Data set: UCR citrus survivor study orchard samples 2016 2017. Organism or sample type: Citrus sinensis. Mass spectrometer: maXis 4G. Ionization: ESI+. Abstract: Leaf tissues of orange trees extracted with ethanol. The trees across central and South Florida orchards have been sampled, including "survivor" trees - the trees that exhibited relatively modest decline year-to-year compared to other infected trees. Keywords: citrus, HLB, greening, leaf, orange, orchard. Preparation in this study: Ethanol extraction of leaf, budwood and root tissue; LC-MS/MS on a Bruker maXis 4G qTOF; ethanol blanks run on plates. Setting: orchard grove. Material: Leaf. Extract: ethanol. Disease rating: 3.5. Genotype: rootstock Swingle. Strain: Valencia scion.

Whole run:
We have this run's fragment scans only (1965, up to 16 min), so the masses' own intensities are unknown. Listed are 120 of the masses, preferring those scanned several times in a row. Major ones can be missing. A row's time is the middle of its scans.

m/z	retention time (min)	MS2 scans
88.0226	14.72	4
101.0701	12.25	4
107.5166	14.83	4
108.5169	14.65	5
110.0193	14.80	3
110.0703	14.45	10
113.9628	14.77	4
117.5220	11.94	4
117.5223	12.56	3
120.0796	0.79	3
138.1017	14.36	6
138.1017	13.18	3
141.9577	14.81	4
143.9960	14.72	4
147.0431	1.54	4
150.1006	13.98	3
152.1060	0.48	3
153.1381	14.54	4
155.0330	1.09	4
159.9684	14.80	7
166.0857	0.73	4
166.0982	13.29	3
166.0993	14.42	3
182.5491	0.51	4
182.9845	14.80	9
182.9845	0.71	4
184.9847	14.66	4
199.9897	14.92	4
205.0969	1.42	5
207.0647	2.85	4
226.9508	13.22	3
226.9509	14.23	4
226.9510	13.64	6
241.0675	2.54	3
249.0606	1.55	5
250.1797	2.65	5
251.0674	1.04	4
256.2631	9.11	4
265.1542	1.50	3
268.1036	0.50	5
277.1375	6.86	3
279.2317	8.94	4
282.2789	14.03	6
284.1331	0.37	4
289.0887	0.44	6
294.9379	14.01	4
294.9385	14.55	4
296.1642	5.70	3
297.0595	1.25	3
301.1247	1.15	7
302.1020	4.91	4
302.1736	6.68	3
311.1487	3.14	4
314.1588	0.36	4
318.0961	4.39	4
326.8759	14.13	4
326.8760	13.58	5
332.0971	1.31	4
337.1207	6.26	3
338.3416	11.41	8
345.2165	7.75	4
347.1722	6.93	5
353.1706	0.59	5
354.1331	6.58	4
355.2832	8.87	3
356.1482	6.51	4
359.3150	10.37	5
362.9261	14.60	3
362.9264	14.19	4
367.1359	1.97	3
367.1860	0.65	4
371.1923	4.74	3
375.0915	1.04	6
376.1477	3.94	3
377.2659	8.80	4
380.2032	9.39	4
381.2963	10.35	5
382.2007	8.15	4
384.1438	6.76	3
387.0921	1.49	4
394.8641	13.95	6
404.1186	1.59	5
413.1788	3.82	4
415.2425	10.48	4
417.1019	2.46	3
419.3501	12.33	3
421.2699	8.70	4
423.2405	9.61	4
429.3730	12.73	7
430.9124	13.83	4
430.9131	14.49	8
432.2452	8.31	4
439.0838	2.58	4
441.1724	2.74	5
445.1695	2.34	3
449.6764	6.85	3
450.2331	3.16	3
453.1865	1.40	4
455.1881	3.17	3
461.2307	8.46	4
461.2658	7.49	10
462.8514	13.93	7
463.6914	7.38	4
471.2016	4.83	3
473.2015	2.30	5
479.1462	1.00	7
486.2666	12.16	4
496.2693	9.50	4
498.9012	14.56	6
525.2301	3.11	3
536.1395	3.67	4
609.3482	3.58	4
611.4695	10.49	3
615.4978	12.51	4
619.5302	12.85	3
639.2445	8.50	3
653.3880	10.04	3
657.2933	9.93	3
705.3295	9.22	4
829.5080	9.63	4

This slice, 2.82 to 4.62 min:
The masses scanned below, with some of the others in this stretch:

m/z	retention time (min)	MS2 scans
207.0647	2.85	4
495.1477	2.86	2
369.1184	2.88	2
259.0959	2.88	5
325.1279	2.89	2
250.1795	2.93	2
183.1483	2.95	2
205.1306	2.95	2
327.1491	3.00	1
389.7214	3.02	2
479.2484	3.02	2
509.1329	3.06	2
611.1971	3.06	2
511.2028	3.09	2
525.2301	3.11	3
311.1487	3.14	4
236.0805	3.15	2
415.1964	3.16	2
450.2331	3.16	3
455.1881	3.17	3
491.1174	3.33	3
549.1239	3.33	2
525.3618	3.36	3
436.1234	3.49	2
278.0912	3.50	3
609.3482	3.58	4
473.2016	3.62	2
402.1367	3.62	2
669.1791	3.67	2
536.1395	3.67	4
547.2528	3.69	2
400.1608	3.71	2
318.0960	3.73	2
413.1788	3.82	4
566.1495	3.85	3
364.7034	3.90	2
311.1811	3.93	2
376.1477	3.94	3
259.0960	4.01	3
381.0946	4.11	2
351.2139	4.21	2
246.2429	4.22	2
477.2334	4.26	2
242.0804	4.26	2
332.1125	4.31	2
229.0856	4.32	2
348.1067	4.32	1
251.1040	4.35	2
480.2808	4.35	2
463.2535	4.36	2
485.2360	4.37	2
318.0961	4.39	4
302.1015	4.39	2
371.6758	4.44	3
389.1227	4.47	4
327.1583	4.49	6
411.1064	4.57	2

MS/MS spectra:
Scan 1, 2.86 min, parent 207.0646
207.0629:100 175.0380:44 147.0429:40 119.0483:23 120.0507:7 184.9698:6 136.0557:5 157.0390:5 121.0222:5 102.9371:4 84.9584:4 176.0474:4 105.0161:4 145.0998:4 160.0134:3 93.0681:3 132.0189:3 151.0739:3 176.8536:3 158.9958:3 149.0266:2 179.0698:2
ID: [M+H-H2O]+ of C11H12O5; best candidate, uncertain: Sinapic acid, COc1cc(C=CC(=O)O)cc(OC)c1O. This scan alone may not settle the call. Estimated probability 0.61.
Assigned peaks: m/z 207.0629 C11H11O4+ precursor; m/z 179.0698 C10H11O3+ loss of CO; m/z 175.0380 C10H7O3+ loss of CH4O; m/z 151.0739 C9H11O2+ loss of C2O2; m/z 147.0429 C9H7O2+ loss of C2H4O2; m/z 119.0483 C8H7O+ loss of C3H4O3
Structure candidates for C11H12O5 [M+H-H2O]+, most likely first: Sinapic acid, COc1cc(C=CC(=O)O)cc(OC)c1O, p=0.61; other, p=0.39

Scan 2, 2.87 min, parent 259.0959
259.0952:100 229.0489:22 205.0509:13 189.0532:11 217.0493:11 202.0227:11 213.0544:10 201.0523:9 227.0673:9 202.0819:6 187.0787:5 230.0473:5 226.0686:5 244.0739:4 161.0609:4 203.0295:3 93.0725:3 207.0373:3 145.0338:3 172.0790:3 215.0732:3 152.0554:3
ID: Composition C15H15O4+; not identified further.

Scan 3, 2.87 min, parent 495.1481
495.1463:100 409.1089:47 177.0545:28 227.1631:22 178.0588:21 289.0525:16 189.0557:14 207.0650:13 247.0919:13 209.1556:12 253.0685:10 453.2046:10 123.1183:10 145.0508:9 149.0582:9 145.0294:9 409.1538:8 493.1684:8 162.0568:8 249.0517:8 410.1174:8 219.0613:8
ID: Tentative composition C21H28NaO12+. This scan alone may not settle the call. Estimated probability 0.78.
Assigned peaks: m/z 495.1463 C21H28NaO12+ precursor; m/z 247.0919 C12H16NaO4+; m/z 219.0613 C10H12NaO4+; m/z 207.0650 C11H11O4+; m/z 189.0557 C11H9O3+; m/z 177.0545 C10H9O3+; m/z 145.0508 C6H9O4+; m/z 145.0294 C9H5O2+
Structure candidates for C21H28O12 [M+Na]+, most likely first: COc1cc(C=CC(=O)OCC2OC(OC(C)(C)C(=O)O)C(O)C(O)C2O)cc(OC)c1O, p=0.28; other, p=0.72

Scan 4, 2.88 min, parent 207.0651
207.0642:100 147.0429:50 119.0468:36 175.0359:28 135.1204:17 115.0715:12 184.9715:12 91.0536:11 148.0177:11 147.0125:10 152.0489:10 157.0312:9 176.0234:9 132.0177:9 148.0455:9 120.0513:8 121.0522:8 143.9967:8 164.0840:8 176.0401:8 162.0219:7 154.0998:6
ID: C11H11O4+; most likely C11H10O4 as [M+H]+. No structure assigned.

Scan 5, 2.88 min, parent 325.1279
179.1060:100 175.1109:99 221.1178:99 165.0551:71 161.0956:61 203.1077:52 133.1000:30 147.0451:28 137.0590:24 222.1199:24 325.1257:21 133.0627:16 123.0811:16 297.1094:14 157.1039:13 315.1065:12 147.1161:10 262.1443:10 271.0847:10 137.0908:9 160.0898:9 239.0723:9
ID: C16H21O7+; most likely C16H20O7 as [M+H]+. No structure assigned. Estimated probability 0.80.
Assigned peaks: m/z 325.1257 C16H21O7+ precursor; m/z 221.1178 C13H17O3+; m/z 203.1077 C13H15O2+; m/z 179.1060 C11H15O2+; m/z 175.1109 C12H15O+; m/z 165.0551 C9H9O3+; m/z 161.0956 C11H13O+; m/z 147.1161 C11H15+; m/z 147.0451 C9H7O2+; m/z 137.0590 C8H9O2+; m/z 133.1000 C10H13+; m/z 123.0811 C8H11O+

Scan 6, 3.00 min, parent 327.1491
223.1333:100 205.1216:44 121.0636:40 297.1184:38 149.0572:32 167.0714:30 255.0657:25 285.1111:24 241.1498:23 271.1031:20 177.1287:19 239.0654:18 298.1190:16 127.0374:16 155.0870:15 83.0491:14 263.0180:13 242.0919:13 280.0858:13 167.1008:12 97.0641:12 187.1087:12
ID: Neutral losses: C3H2O3 to 241.1498.

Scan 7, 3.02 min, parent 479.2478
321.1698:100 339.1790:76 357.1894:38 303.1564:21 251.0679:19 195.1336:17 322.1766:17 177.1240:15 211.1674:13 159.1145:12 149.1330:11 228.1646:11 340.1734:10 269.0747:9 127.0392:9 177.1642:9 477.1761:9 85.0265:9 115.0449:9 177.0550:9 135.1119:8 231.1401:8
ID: Fragments with one fitting formula: 149.1330 C11H17+, 135.1119 C5H15N2O2+.

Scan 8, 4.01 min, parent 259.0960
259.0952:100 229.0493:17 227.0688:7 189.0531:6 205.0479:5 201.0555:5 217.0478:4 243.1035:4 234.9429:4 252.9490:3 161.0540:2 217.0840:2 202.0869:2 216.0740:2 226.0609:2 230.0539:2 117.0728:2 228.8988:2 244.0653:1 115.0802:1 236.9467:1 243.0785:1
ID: Composition C15H15O4+; not identified further. Estimated probability 0.98.
Assigned peaks: m/z 259.0952 C15H15O4+ precursor; m/z 229.0493 C13H9O4+ loss of C2H6; m/z 227.0688 C14H11O3+ loss of CH4O; m/z 217.0840 C13H13O3+ loss of C2H2O; m/z 217.0478 C12H9O4+ loss of C3H6; m/z 205.0479 C11H9O4+ loss of C4H6; m/z 201.0555 C12H9O3+ loss of C3H6O; m/z 189.0531 C11H9O3+ loss of C4H6O

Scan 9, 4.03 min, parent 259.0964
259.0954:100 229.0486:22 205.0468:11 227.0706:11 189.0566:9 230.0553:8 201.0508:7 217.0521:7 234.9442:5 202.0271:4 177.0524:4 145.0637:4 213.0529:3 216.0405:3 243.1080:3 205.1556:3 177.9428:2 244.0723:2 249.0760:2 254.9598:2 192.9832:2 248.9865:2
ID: Composition C15H15O4+; not identified further. Estimated probability 0.99.
Assigned peaks: m/z 259.0954 C15H15O4+ precursor; m/z 229.0486 C13H9O4+ loss of C2H6; m/z 227.0706 C14H11O3+ loss of CH4O; m/z 213.0529 C13H9O3+ loss of C2H6O; m/z 145.0637 C10H9O+

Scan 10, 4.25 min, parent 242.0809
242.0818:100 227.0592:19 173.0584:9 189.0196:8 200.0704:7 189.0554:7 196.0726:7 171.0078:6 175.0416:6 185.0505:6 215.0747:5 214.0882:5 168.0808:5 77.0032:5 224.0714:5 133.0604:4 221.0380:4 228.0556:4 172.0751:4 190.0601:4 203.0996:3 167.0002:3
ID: Composition C14H12NO3+; not identified further. Estimated probability 0.94.
Assigned peaks: m/z 242.0818 C14H12NO3+ precursor; m/z 224.0714 C14H10NO2+ loss of H2O; m/z 200.0704 C12H10NO2+ loss of C2H2O; m/z 189.0554 C11H9O3+ loss of C3H3N; m/z 173.0584 C11H9O2+ loss of C3H3NO; m/z 172.0751 C11H10NO+ loss of C3H2O2; m/z 168.0808 C12H10N+ loss of C2H2O3
Structure candidates for C14H11NO3 [M+H]+, most likely first: 1,7-dihydroxy-3-methyl-10H-acridin-9-one, Cc1cc(O)c2c(=O)c3cc(O)ccc3[nH]c2c1, p=0.10; 1,3-dihydroxy-8-methyl-10H-acridin-9-one, Cc1cccc2[nH]c3cc(O)cc(O)c3c(=O)c12, p=0.05; 1,3-dihydroxy-N-methylacridone, Cn1c2ccccc2c(=O)c2c(O)cc(O)cc21, p=0.04; 1,3-dihydroxy-5-methyl-10H-acridin-9-one, Cc1cccc2c(=O)c3c(O)cc(O)cc3[nH]c12, p=0.04; 1,3-dihydroxy-6-methyl-10H-acridin-9-one, Cc1ccc2c(=O)c3c(O)cc(O)cc3[nH]c2c1, p=0.03; other, p=0.74

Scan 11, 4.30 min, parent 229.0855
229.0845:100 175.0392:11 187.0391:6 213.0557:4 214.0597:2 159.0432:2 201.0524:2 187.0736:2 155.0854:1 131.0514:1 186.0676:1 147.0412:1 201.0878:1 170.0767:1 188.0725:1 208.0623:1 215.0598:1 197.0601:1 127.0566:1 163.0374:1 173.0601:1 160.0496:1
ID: C14H13O3+; most likely C14H12O3 as [M+H]+. No structure assigned. Estimated probability 0.94.
Assigned peaks: m/z 229.0845 C14H13O3+ precursor; m/z 213.0557 C13H9O3+ loss of CH4; m/z 197.0601 C13H9O2+ loss of CH4O; m/z 187.0736 C12H11O2+ loss of C2H2O; m/z 187.0391 C11H7O3+ loss of C3H6; m/z 175.0392 C10H7O3+ loss of C4H6; m/z 173.0601 C11H9O2+ loss of C3H4O; m/z 163.0374 C9H7O3+ loss of C5H6; m/z 159.0432 C10H7O2+ loss of C4H6O; m/z 155.0854 C12H11+ loss of C2H2O3
Structure candidates for C14H12O3 [M+H]+, most likely first: Seselin, CC1(C)C=Cc2c(ccc3ccc(=O)oc23)O1, p=0.19; Xanthyletin, CC1(C)C=Cc2cc3ccc(=O)oc3cc2O1, p=0.11; other, p=0.70

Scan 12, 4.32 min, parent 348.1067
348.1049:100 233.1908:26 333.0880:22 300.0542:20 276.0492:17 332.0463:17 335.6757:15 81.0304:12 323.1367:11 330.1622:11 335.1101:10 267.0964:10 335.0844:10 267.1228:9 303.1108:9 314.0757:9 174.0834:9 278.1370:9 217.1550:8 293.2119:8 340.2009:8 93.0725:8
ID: No confident match or formula.

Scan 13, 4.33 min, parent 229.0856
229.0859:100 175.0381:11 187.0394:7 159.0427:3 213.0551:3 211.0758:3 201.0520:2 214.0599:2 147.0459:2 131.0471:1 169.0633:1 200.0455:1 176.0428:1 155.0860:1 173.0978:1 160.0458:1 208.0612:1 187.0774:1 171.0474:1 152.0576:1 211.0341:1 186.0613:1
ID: C14H13O3+; most likely C14H12O3 as [M+H]+. No structure assigned. Estimated probability 0.94.
Assigned peaks: m/z 229.0859 C14H13O3+ precursor; m/z 213.0551 C13H9O3+ loss of CH4; m/z 211.0758 C14H11O2+ loss of H2O; m/z 187.0394 C11H7O3+ loss of C3H6; m/z 175.0381 C10H7O3+ loss of C4H6; m/z 169.0633 C12H9O+ loss of C2H4O2; m/z 159.0427 C10H7O2+ loss of C4H6O; m/z 155.0860 C12H11+ loss of C2H2O3
Structure candidates for C14H12O3 [M+H]+, most likely first: Seselin, CC1(C)C=Cc2c(ccc3ccc(=O)oc23)O1, p=0.19; Xanthyletin, CC1(C)C=Cc2cc3ccc(=O)oc3cc2O1, p=0.11; other, p=0.70

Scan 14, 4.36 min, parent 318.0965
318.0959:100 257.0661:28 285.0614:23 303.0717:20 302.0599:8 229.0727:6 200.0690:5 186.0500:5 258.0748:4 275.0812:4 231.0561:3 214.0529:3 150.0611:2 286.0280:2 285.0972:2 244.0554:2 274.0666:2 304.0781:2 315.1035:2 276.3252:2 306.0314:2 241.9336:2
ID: C16H16NO6+; most likely C16H15NO6 as [M+H]+. No structure assigned. Estimated probability 0.94. Class: Quinolines and derivatives.
Assigned peaks: m/z 318.0959 C16H16NO6+ precursor; m/z 258.0748 C14H12NO4+ loss of C2H4O2; m/z 200.0690 C12H10NO2+

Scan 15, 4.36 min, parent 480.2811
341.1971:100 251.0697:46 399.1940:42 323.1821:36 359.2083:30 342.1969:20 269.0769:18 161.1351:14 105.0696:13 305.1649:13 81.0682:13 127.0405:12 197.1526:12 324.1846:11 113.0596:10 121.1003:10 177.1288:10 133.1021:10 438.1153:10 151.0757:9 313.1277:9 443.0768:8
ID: Fragments with one fitting formula: 133.1021 C10H13+, 105.0696 C8H9+.

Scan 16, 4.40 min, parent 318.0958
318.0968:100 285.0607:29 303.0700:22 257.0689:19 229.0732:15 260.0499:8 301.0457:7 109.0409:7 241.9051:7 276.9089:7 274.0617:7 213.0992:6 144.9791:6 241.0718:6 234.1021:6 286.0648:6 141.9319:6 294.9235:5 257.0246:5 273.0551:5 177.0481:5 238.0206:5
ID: Composition C16H16NO6+; not identified further. This scan alone may not settle the call.

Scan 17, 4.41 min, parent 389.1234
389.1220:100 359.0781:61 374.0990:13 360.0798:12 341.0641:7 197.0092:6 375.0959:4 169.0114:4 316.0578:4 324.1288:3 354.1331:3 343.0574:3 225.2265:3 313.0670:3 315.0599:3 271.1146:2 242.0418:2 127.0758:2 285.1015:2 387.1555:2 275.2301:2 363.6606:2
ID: [M+H]+ of C20H20O8: 5-Demethylnobiletin, COc1ccc(-c2cc(=O)c3c(O)c(OC)c(OC)c(OC)c3o2)cc1OC, or an isomer much like it. Estimated probability 0.92. Class: Flavonoids.
Assigned peaks: m/z 389.1220 C20H21O8+ precursor; m/z 359.0781 C18H15O8+ loss of C2H6; m/z 341.0641 C18H13O7+; m/z 197.0092 C8H5O6+; m/z 169.0114 C7H5O5+
Structure candidates for C20H20O8 [M+H]+, most likely first: 5-Demethylnobiletin, COc1ccc(-c2cc(=O)c3c(O)c(OC)c(OC)c(OC)c3o2)cc1OC, p=0.23; UNII-8YB4C23QVN, COc1ccc(-c2cc(=O)c3c(OC)c(OC)c(O)c(OC)c3o2)cc1OC, p=0.07; other, p=0.70

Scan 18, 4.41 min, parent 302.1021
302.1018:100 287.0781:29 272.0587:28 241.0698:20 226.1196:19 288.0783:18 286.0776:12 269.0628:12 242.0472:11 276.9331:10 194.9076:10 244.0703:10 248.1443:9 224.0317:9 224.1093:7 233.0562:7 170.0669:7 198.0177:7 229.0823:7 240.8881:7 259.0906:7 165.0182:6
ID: Tentative composition C16H16NO5+. Some main peaks are unassigned, so the spectrum may be mixed.

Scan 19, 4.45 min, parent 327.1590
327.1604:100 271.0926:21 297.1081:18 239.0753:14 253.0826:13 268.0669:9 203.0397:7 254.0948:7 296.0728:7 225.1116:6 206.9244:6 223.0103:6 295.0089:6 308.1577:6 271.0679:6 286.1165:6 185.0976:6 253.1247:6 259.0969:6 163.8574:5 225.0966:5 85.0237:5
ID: Tentative composition C20H23O4+.

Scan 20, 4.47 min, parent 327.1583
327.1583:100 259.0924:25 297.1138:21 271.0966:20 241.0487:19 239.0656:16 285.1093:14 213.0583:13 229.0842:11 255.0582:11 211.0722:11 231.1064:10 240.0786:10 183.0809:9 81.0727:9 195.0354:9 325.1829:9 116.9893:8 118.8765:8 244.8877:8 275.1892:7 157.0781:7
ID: C20H23O4+; most likely C20H22O4 as [M+H]+. No structure assigned.

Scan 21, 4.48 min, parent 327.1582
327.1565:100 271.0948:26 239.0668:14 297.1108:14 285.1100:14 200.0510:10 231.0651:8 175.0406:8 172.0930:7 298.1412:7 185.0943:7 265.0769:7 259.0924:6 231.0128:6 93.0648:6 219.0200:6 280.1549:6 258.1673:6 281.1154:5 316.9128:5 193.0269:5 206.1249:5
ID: Tentative composition C20H23O4+.

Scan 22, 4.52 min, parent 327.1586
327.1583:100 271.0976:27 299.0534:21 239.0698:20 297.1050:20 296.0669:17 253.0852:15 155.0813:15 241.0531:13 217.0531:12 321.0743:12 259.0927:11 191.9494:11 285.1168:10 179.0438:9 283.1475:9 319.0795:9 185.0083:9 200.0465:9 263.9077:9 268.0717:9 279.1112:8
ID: Tentative composition C20H23O4+.

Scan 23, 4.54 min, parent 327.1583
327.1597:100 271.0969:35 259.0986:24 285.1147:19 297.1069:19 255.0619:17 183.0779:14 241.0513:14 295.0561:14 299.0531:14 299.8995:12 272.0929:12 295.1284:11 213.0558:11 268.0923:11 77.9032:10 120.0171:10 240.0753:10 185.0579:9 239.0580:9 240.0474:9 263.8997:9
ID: C20H23O4+; most likely C20H22O4 as [M+H]+. No structure assigned.

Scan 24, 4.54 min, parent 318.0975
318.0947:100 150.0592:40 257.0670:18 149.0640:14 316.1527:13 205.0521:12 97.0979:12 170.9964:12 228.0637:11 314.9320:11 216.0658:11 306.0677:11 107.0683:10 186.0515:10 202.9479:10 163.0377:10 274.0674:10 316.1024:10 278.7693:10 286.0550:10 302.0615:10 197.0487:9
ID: Composition C16H16NO6+; not identified further. This scan alone may not settle the call.

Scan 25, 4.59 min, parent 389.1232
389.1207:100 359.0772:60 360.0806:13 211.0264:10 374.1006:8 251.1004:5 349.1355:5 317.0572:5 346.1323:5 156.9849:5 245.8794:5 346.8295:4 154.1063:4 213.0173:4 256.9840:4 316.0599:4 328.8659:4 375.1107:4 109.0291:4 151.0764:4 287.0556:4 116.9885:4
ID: C20H21O8+; most likely C20H20O8 as [M+H]+. No structure assigned. Estimated probability 0.85.
Assigned peaks: m/z 389.1207 C20H21O8+ precursor; m/z 359.0772 C18H15O8+ loss of C2H6; m/z 287.0556 C15H11O6+; m/z 151.0764 C9H11O2+; m/z 109.0291 C6H5O2+

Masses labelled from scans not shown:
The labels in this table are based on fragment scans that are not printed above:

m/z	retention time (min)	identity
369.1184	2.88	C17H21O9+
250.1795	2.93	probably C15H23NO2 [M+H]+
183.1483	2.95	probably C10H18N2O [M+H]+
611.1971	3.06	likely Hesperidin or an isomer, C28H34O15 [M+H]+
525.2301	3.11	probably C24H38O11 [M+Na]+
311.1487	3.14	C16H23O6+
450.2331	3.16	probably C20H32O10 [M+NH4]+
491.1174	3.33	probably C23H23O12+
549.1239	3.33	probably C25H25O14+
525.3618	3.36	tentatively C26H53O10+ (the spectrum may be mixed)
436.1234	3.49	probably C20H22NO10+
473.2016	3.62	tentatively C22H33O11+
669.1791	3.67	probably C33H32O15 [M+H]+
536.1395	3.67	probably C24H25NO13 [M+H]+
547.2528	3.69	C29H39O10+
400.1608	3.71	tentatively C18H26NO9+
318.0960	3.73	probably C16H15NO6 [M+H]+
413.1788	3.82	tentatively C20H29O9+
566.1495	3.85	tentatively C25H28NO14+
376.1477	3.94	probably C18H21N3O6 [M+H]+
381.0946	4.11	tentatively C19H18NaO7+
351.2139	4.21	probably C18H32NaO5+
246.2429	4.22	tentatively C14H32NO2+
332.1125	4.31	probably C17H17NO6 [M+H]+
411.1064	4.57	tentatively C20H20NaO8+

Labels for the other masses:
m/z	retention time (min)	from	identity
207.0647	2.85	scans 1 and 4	tentatively Sinapic acid, C11H12O5 [M+H-H2O]+
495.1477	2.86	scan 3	tentatively C21H28NaO12+
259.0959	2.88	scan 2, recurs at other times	probably C15H15O4+ (perhaps background, or a peak's tail)
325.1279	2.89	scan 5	probably C16H20O7 [M+H]+
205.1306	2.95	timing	probably [M+Na]+ of the molecule that gives 183.1483 (C10H18N2O)
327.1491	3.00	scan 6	unknown
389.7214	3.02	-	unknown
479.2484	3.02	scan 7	unknown
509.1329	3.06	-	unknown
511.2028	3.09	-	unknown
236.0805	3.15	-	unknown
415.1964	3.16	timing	probably [M+H-H2O]+ of the molecule that gives 450.2331 (C20H32O10)
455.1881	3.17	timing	probably [M+Na]+ of the molecule that gives 450.2331 (C20H32O10)
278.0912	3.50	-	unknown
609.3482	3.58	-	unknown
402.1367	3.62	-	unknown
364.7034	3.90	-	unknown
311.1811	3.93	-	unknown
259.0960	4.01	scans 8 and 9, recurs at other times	C15H15O4+ (perhaps background, or a peak's tail)
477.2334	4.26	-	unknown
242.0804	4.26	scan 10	C14H12NO3+
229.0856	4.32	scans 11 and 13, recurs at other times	probably C14H12O3 [M+H]+ (perhaps background, or a peak's tail)
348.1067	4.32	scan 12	unknown
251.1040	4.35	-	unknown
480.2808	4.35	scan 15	unknown
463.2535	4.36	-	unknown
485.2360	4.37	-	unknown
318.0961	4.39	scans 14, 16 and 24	probably C16H15NO6 [M+H]+
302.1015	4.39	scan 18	tentatively C16H16NO5+ (the spectrum may be mixed)
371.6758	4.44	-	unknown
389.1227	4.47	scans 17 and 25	5-Demethylnobiletin or an isomer, C20H20O8 [M+H]+
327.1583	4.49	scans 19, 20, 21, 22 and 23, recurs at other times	probably C20H22O4 [M+H]+ (perhaps background, or a peak's tail)

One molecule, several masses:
- At 2.95 min, 2 masses probably come from one molecule, C10H18N2O: 183.1483 [M+H]+ and 205.1306 [M+Na]+.
- At 3.16 min, 3 masses probably come from one molecule, C20H32O10: 450.2331 [M+NH4]+, 455.1881 [M+Na]+ and 415.1964 [M+H-H2O]+.